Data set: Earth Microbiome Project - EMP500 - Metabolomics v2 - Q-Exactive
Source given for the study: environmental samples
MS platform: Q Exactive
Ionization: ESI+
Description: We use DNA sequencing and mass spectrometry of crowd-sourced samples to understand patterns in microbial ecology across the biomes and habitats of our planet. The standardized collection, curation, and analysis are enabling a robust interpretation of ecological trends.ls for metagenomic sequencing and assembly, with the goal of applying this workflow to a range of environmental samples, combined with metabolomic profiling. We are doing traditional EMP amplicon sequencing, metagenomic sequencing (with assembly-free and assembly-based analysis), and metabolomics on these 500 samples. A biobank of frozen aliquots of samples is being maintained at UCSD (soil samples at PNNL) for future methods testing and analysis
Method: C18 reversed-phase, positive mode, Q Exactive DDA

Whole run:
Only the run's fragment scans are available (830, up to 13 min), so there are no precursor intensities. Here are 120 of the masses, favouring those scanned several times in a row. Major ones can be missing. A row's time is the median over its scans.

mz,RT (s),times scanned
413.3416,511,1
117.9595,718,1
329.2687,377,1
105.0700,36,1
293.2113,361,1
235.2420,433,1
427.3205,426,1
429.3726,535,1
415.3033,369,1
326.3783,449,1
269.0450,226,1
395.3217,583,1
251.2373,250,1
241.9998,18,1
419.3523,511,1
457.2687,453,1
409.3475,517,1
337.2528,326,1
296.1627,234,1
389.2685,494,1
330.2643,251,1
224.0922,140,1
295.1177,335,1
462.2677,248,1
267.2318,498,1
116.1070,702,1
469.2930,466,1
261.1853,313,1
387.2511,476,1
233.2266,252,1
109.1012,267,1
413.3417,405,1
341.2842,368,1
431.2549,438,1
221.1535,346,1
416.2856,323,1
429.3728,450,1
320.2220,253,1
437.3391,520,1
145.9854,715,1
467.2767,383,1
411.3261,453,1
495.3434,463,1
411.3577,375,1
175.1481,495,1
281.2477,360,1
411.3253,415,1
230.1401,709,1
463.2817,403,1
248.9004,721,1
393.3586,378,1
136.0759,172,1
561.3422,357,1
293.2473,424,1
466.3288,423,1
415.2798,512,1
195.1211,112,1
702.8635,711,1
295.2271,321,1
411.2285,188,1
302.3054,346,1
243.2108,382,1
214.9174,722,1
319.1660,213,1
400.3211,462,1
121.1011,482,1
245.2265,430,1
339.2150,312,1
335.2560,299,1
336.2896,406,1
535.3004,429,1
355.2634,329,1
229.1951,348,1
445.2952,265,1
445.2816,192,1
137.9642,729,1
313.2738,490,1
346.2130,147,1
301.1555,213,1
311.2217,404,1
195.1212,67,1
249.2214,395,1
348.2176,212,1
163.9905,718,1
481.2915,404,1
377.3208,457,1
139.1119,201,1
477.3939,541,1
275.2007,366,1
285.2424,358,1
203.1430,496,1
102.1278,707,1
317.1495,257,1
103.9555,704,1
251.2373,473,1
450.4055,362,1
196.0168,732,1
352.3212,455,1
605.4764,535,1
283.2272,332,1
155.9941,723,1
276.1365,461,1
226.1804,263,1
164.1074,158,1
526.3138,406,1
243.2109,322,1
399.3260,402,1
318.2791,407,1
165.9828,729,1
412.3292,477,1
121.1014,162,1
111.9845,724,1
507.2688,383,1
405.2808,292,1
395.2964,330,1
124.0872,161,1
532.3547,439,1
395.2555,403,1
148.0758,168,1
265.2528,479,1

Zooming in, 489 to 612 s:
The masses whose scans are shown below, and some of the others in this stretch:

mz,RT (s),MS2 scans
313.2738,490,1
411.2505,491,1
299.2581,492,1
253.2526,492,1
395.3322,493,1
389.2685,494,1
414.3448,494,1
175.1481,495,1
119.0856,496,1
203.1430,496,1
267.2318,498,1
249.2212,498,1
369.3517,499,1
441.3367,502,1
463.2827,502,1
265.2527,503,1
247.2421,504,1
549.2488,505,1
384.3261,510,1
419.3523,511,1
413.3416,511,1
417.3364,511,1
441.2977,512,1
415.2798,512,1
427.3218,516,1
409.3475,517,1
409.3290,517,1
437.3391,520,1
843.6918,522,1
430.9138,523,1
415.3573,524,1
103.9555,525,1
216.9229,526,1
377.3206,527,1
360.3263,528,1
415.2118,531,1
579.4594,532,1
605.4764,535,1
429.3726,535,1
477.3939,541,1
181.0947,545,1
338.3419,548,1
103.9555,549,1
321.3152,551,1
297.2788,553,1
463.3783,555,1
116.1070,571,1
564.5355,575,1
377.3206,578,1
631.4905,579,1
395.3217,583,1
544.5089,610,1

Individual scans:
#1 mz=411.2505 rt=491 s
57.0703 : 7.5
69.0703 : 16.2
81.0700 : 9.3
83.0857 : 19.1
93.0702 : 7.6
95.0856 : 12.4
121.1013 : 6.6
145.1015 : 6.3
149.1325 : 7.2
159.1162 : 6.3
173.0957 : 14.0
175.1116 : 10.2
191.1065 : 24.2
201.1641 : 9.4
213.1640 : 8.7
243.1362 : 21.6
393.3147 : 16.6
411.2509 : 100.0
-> Tentative composition C24H36NaO4+.
Fragment ions:
411.2509: C24H36NaO4+ (precursor)
243.1362: C14H20NaO2+
213.1640: C16H21+
201.1641: C15H21+
191.1065: C12H15O2+
175.1116: C12H15O+
173.0957: C12H13O+
159.1162: C12H15+
149.1325: C11H17+
145.1015: C11H13+
95.0856: C7H11+
93.0702: C7H9+
83.0857: C6H11+
81.0700: C6H9+
69.0703: C5H9+
57.0703: C4H9+

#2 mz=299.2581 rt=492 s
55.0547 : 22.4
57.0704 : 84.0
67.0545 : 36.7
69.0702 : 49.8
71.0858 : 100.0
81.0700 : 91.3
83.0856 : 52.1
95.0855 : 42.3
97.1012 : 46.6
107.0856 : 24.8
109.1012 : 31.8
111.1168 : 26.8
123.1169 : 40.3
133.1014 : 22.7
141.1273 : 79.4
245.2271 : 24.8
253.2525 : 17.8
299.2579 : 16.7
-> Composition C18H35O3+; not identified further. Likely class: Fatty Acyls.
Fragment ions:
299.2579: C18H35O3+ (precursor)
253.2525: C17H33O+ (CH2O2 lost)
245.2271: C18H29+ (3 H2O lost)
141.1273: C9H17O+
133.1014: C10H13+
123.1169: C9H15+
111.1168: C8H15+
109.1012: C8H13+
107.0856: C8H11+
97.1012: C7H13+
95.0855: C7H11+
83.0856: C6H11+
81.0700: C6H9+
71.0858: C5H11+
69.0702: C5H9+
67.0545: C5H7+
57.0704: C4H9+
55.0547: C4H7+

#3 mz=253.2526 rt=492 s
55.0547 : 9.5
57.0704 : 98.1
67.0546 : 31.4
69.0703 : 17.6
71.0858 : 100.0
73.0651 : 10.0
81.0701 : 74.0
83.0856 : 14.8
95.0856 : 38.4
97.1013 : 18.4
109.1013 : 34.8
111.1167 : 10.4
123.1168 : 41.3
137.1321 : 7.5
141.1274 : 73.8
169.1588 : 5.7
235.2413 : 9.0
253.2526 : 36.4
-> Composition C17H33O+; not identified further. Likely class: Fatty Acyls.
Fragment ions:
253.2526: C17H33O+ (precursor)
235.2413: C17H31+ (H2O lost)
169.1588: C11H21O+ (C6H12 lost)
141.1274: C9H17O+
137.1321: C10H17+
123.1168: C9H15+
111.1167: C8H15+
109.1013: C8H13+
97.1013: C7H13+
95.0856: C7H11+
83.0856: C6H11+
81.0701: C6H9+
73.0651: C4H9O+
71.0858: C5H11+
69.0703: C5H9+
67.0546: C5H7+
57.0704: C4H9+
55.0547: C4H7+

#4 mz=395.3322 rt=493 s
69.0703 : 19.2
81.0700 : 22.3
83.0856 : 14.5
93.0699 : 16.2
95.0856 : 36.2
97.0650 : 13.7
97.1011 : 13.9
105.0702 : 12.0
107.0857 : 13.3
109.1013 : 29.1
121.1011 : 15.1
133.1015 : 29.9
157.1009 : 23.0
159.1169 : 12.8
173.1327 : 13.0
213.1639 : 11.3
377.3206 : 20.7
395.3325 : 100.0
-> Composition C28H43O+; not identified further. This scan alone may not settle the call.
Fragment ions:
395.3325: C28H43O+ (precursor)
377.3206: C28H41+ (H2O lost)
213.1639: C16H21+
173.1327: C13H17+
159.1169: C12H15+
157.1009: C12H13+
133.1015: C10H13+
109.1013: C8H13+
107.0857: C8H11+
105.0702: C8H9+
97.1011: C7H13+
97.0650: C6H9O+
95.0856: C7H11+
93.0699: C7H9+
83.0856: C6H11+
81.0700: C6H9+
69.0703: C5H9+

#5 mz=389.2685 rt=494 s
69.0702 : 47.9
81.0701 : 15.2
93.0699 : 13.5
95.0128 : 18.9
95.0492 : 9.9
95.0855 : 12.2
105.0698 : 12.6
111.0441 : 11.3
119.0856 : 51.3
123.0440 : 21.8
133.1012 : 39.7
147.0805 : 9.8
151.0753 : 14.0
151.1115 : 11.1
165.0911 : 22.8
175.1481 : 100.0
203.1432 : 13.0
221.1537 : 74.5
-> Composition C24H37O4+; not identified further.
Fragment ions:
221.1537: C14H21O2+
203.1432: C14H19O+
175.1481: C13H19+
165.0911: C10H13O2+
151.1115: C10H15O+
151.0753: C9H11O2+
147.0805: C10H11O+
133.1012: C10H13+
123.0440: C7H7O2+
119.0856: C9H11+
111.0441: C6H7O2+
105.0698: C8H9+
95.0855: C7H11+
95.0492: C6H7O+
95.0128: C5H3O2+
93.0699: C7H9+
81.0701: C6H9+
69.0702: C5H9+

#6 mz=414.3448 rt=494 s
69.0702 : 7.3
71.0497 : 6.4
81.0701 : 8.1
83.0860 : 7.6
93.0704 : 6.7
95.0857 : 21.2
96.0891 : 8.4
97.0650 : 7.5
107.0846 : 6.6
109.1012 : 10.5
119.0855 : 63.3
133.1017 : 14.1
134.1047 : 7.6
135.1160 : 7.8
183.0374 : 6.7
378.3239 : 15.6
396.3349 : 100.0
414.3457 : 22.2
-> Composition C28H45O2+; not identified further. What was isolated is the M+1 isotope of that ion.

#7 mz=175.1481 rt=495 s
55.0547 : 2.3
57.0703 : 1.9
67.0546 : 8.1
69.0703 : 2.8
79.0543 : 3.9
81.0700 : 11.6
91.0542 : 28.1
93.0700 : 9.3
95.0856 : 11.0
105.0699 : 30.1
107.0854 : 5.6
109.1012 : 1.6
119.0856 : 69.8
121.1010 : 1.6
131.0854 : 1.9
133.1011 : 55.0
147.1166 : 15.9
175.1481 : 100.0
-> Composition C13H19+; not identified further.
Fragment ions:
175.1481: C13H19+ (precursor)
147.1166: C11H15+ (C2H4 lost)
133.1011: C10H13+ (C3H6 lost)
119.0856: C9H11+ (C4H8 lost)
107.0854: C8H11+ (C5H8 lost)
105.0699: C8H9+ (C5H10 lost)
95.0856: C7H11+ (C6H8 lost)
93.0700: C7H9+ (C6H10 lost)
91.0542: C7H7+ (C6H12 lost)
81.0700: C6H9+ (C7H10 lost)
79.0543: C6H7+ (C7H12 lost)
67.0546: C5H7+

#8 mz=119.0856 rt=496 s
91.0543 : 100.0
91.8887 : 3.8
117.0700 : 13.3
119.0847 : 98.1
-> Composition C9H11+; not identified further.
Fragment ions:
119.0847: C9H11+ (precursor)
91.0543: C7H7+ (C2H4 lost)

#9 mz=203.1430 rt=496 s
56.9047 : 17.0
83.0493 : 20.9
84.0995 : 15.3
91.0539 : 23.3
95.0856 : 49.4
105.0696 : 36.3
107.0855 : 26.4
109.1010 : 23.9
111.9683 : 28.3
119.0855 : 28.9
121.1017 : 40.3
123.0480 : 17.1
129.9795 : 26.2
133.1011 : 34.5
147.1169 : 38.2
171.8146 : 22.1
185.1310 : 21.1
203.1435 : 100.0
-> Composition C14H19O+; not identified further.
Fragment ions:
203.1435: C14H19O+ (precursor)
147.1169: C11H15+ (C3H4O lost)
133.1011: C10H13+ (C4H6O lost)
119.0855: C9H11+ (C5H8O lost)
109.1010: C8H13+ (C6H6O lost)
107.0855: C8H11+ (C6H8O lost)
105.0696: C8H9+ (C6H10O lost)
95.0856: C7H11+
91.0539: C7H7+
83.0493: C5H7O+

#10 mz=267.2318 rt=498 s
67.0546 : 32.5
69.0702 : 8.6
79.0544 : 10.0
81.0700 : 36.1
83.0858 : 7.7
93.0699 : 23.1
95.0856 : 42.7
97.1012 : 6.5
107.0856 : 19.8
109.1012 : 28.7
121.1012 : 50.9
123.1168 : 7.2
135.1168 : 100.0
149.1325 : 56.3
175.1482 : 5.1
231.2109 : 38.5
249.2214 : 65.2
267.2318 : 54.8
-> Composition C17H31O2+; not identified further.
Fragment ions:
267.2318: C17H31O2+ (precursor)
249.2214: C17H29O+ (H2O lost)
231.2109: C17H27+ (2 H2O lost)
149.1325: C11H17+
135.1168: C10H15+
123.1168: C9H15+
109.1012: C8H13+
107.0856: C8H11+
97.1012: C7H13+
95.0856: C7H11+
93.0699: C7H9+
83.0858: C6H11+
81.0700: C6H9+
79.0544: C6H7+
69.0702: C5H9+
67.0546: C5H7+

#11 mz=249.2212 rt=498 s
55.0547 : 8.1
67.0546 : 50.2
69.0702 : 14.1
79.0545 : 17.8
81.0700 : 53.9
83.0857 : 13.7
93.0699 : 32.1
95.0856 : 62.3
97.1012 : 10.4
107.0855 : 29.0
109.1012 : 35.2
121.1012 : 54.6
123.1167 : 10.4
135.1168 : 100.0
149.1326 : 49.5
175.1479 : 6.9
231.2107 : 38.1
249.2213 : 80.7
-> Composition C17H29O+; not identified further.
Fragment ions:
249.2213: C17H29O+ (precursor)
231.2107: C17H27+ (H2O lost)
175.1479: C13H19+ (C4H10O lost)
149.1326: C11H17+
135.1168: C10H15+
123.1167: C9H15+
109.1012: C8H13+
107.0855: C8H11+
97.1012: C7H13+
95.0856: C7H11+
93.0699: C7H9+
83.0857: C6H11+
81.0700: C6H9+
79.0545: C6H7+
69.0702: C5H9+
67.0546: C5H7+
55.0547: C4H7+

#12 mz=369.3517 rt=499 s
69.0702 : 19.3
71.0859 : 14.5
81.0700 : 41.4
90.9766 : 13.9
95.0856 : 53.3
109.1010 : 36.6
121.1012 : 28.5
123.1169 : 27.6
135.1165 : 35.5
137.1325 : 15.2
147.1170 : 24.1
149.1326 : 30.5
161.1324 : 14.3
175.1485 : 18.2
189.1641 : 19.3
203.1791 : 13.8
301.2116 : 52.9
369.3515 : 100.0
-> Composition C27H45+; not identified further. Likely class: Steroids and steroid derivatives.
Candidates, with the chance of each:
Cholestan-3-One, CC(C)CCCC(C)C1CCC2C3CCC4CC(=O)CCC4(C)C3CCC12C as [M+H-H2O]+ (0.18)
5-beta-cholestan-3-beta,6-beta-diol, CC(C)CCCC(C)C1CCC2C3CC(O)C4CC(O)CCC4(C)C3CCC12C as [M+H-2H2O]+ (0.07)
5beta-cholestane-3alpha,7alpha-diol, CC(C)CCCC(C)C1CCC2C3C(O)CC4CC(O)CCC4(C)C3CCC12C as [M+H-2H2O]+ (0.06)
5alpha-Hydroxycholesterol, CC(C)CCCC(C)C1CCC2C3CCC4(O)CC(O)CCC4(C)C3CCC12C as [M+H-2H2O]+ (0.06)
CC(C)CCCC(C)C1CCC2C3CCC4CC(O)CC(O)C4(C)C3CCC12C as [M+H-2H2O]+ (0.05)
something else (0.58)
Fragment ions:
369.3515: C27H45+ (precursor)
203.1791: C15H23+
189.1641: C14H21+
175.1485: C13H19+
161.1324: C12H17+
149.1326: C11H17+
147.1170: C11H15+
137.1325: C10H17+
135.1165: C10H15+
123.1169: C9H15+
109.1010: C8H13+
95.0856: C7H11+
81.0700: C6H9+
71.0859: C5H11+
69.0702: C5H9+

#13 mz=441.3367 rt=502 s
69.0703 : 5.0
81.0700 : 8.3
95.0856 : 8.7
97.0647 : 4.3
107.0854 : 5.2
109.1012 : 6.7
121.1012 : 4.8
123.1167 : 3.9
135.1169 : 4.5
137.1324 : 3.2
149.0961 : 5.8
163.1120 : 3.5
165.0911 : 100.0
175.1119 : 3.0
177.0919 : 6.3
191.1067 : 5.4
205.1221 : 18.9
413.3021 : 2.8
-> Tentatively 13'-hydroxy-alpha-tocotrienol, CC(=CCCC(C)=CCCC(C)=CCCC1(C)CCc2c(C)c(O)c(C)c(C)c2O1)CO or a related isomer (C29H44O3, [M+H]+). Likely class: Prenol lipids.
Candidates for C29H44O3 [M+H]+, with the chance of each:
13'-hydroxy-alpha-tocotrienol, CC(=CCCC(C)=CCCC(C)=CCCC1(C)CCc2c(C)c(O)c(C)c(C)c2O1)CO (0.28)
Vatiquinone, CC(C)=CCCC(C)=CCCC(C)=CCCC(C)(O)CCC1=C(C)C(=O)C(C)=C(C)C1=O (0.06)
something else (0.66)
Fragment ions:
205.1221: C13H17O2+
191.1067: C12H15O2+
177.0919: C11H13O2+
165.0911: C10H13O2+
149.0961: C10H13O+
135.1169: C10H15+
109.1012: C8H13+
107.0854: C8H11+
97.0647: C6H9O+
95.0856: C7H11+
81.0700: C6H9+
69.0703: C5H9+

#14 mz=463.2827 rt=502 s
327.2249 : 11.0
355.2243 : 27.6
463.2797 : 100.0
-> Tentative composition C28H40NaO4+. This scan alone may not settle the call.
Candidates for C28H40O4 [M+Na]+, with the chance of each:
Jiangxienone, CC(C)C(C)C=CC(C)C1CCC2C(=CC(=O)OC3(C)CCC=CC3=O)C(=O)CCC21C (0.16)
CCCCCC=CCC1OC1C=CC(CC=CCCCC(=O)OC)OCc1ccccc1 (0.03)
something else (0.81)
Fragment ions:
463.2797: C28H40NaO4+ (precursor)
355.2243: C21H32NaO3+

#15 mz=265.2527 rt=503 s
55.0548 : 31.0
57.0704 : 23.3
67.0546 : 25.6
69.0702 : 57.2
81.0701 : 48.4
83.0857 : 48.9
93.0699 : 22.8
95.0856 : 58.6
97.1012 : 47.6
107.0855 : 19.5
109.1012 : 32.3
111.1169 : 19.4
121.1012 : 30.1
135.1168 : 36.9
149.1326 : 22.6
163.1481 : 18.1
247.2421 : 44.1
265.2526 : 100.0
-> Lipid FA 18:1 (C18H34O2, [M+H-H2O]+), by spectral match. Compound class: fatty acid.
Fragment ions:
265.2526: C18H33O+ (precursor)
247.2421: C18H31+ (H2O lost)
163.1481: C12H19+
149.1326: C11H17+
135.1168: C10H15+
111.1169: C8H15+
109.1012: C8H13+
107.0855: C8H11+
97.1012: C7H13+
95.0856: C7H11+
93.0699: C7H9+
83.0857: C6H11+
81.0701: C6H9+
69.0702: C5H9+
67.0546: C5H7+
57.0704: C4H9+
55.0548: C4H7+

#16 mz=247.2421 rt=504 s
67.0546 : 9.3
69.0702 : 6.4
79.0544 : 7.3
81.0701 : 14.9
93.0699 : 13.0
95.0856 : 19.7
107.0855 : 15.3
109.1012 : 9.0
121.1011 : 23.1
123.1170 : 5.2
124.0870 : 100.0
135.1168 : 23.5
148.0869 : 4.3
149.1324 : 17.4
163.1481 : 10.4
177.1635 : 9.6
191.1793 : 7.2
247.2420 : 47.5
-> Appears at about the same time as scan 15, and the two masses fit one molecule, C18H34O2, as [M+H-H2O]+ there and [M+H-2H2O]+ here. The ion is then C18H31+.
Candidates, with the chance of each:
octadeca-7,9,12-trien-6-ol, CCCCCC=CCC=CC=CC(O)CCCCC as [M+H-H2O]+ (0.16)
octadeca-9,12,15-trien-8-ol, CCC=CCC=CCC=CC(O)CCCCCCC as [M+H-H2O]+ (0.08)
octadeca-3,6,9,12-tetraene, CCC=CCC=CCC=CCC=CCCCCC as [M+H]+ (0.06)
something else (0.70)
Fragment ions:
247.2420: C18H31+ (precursor)
191.1793: C14H23+ (C4H8 lost)
177.1635: C13H21+ (C5H10 lost)
163.1481: C12H19+ (C6H12 lost)
149.1324: C11H17+ (C7H14 lost)
135.1168: C10H15+
123.1170: C9H15+
109.1012: C8H13+
107.0855: C8H11+
95.0856: C7H11+
93.0699: C7H9+
81.0701: C6H9+
79.0544: C6H7+
69.0702: C5H9+
67.0546: C5H7+

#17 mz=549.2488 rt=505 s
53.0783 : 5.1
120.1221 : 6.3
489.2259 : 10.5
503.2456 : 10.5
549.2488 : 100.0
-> Tentative composition C33H33N4O4+. This scan alone may not settle the call.

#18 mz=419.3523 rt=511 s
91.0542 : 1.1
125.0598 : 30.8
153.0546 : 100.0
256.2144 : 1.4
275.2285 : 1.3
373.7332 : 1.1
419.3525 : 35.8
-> Tentative composition C27H47O3+. Likely class: Prenol lipids.
Fragment ions:
419.3525: C27H47O3+ (precursor)
153.0546: C8H9O3+
125.0598: C7H9O2+

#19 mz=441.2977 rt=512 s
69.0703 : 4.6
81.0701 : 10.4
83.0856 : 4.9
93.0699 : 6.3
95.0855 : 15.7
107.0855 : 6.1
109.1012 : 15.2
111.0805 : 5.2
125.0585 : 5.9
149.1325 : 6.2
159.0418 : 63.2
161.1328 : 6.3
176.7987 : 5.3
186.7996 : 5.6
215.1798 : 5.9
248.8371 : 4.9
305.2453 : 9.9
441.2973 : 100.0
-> Tentative composition C26H42NaO4+.
Fragment ions:
441.2973: C26H42NaO4+ (precursor)
305.2453: C18H34NaO2+
215.1798: C16H23+
161.1328: C12H17+
159.0418: C8H8NaO2+
149.1325: C11H17+
111.0805: C7H11O+
109.1012: C8H13+
107.0855: C8H11+
95.0855: C7H11+
93.0699: C7H9+
83.0856: C6H11+
81.0701: C6H9+
69.0703: C5H9+

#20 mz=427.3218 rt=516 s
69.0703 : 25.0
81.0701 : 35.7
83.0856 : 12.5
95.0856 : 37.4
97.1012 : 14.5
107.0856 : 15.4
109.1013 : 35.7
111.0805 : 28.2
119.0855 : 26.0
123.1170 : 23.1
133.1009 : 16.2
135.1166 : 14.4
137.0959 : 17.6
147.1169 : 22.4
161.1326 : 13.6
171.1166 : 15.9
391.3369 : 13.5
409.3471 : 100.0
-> Composition C28H43O3+; not identified further.
Fragment ions:
171.1166: C13H15+
161.1326: C12H17+
147.1169: C11H15+
137.0959: C9H13O+
135.1166: C10H15+
133.1009: C10H13+
123.1170: C9H15+
119.0855: C9H11+
111.0805: C7H11O+
109.1013: C8H13+
107.0856: C8H11+
97.1012: C7H13+
95.0856: C7H11+
83.0856: C6H11+
81.0701: C6H9+
69.0703: C5H9+

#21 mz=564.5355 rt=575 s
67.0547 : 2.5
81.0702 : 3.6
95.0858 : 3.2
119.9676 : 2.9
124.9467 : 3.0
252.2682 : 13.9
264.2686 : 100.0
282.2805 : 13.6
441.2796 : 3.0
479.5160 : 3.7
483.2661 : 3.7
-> The fragments point to ceramide: Cer 18:1;O2/18:1, C36H69NO3, [M+H]+. Double-bond positions are not determined.
Fragment ions:
264.2686: C18H34N+
252.2682: C17H34N+

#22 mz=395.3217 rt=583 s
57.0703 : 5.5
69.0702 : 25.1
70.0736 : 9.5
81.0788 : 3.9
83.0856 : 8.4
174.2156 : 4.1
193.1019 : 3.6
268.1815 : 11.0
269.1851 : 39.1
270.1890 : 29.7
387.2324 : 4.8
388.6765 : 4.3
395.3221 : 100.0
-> Tentative composition C28H41O+. What was isolated is the M+2 isotope of that ion.

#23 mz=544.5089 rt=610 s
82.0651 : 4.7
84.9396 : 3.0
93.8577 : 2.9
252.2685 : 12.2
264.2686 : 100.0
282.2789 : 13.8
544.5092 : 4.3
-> ceramide; Cer 18:1;O2/18:2; C36H67NO3; [M+H-H2O]+.
Fragment ions:
544.5092: C36H66NO2+ (precursor)
282.2789: C18H36NO+
264.2686: C18H34N+
252.2685: C17H34N+
82.0651: C5H8N+

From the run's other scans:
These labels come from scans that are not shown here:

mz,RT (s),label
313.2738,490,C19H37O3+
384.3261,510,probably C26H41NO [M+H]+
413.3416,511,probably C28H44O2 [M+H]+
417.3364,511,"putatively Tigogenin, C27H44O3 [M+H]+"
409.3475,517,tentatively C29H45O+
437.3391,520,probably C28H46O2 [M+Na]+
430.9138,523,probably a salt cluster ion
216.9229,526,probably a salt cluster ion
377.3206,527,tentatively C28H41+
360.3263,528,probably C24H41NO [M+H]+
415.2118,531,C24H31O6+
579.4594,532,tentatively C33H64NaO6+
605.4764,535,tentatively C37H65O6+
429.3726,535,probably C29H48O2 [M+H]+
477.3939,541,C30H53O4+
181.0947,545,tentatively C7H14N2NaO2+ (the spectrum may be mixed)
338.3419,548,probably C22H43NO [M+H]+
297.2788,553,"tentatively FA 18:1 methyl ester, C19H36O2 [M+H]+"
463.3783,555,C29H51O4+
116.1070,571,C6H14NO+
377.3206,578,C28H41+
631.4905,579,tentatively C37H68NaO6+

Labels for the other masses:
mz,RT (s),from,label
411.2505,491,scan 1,tentatively C24H36NaO4+
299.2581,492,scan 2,C18H35O3+
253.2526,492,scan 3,C17H33O+
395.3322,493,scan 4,probably C28H43O+
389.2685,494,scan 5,C24H37O4+
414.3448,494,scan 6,perhaps an isotope peak of C28H45O2+
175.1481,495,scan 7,C13H19+
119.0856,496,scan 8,C9H11+
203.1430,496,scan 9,C14H19O+
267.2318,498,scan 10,C17H31O2+
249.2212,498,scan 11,C17H29O+
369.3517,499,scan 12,C27H45+
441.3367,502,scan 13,"tentatively 13'-hydroxy-alpha-tocotrienol or an isomer, C29H44O3 [M+H]+"
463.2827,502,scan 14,tentatively C28H40NaO4+
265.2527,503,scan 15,"putatively FA 18:1, C18H34O2 [M+H-H2O]+"
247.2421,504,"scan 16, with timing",probably [M+H-2H2O]+ of the molecule that gives 265.2527 (putatively FA 18:1)
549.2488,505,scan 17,tentatively C33H33N4O4+
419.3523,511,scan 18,tentatively C27H47O3+
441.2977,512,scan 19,tentatively C26H42NaO4+
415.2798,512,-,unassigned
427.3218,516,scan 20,C28H43O3+
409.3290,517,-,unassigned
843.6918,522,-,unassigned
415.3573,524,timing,probably [M+H]+ of the molecule that gives 437.3391 (C28H46O2)
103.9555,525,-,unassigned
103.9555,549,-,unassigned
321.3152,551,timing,probably [M+H-NH3]+ of the molecule that gives 338.3419 (C22H43NO)
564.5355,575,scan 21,"Cer 18:1;O2/18:1, C36H69NO3 [M+H]+"
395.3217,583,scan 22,perhaps an isotope peak of C28H41O+
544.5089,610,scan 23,"Cer 18:1;O2/18:2, C36H67NO3 [M+H-H2O]+"

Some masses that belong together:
- At 503 s, 2 masses probably come from one molecule, putatively FA 18:1 (C18H34O2): 265.2527 [M+H-H2O]+ and 247.2421 [M+H-2H2O]+.
- At 520 s, 2 masses probably come from one molecule, C28H46O2: 437.3391 [M+Na]+ and 415.3573 [M+H]+.
- At 548 s, 2 masses probably come from one molecule, C22H43NO: 338.3419 [M+H]+ and 321.3152 [M+H-NH3]+.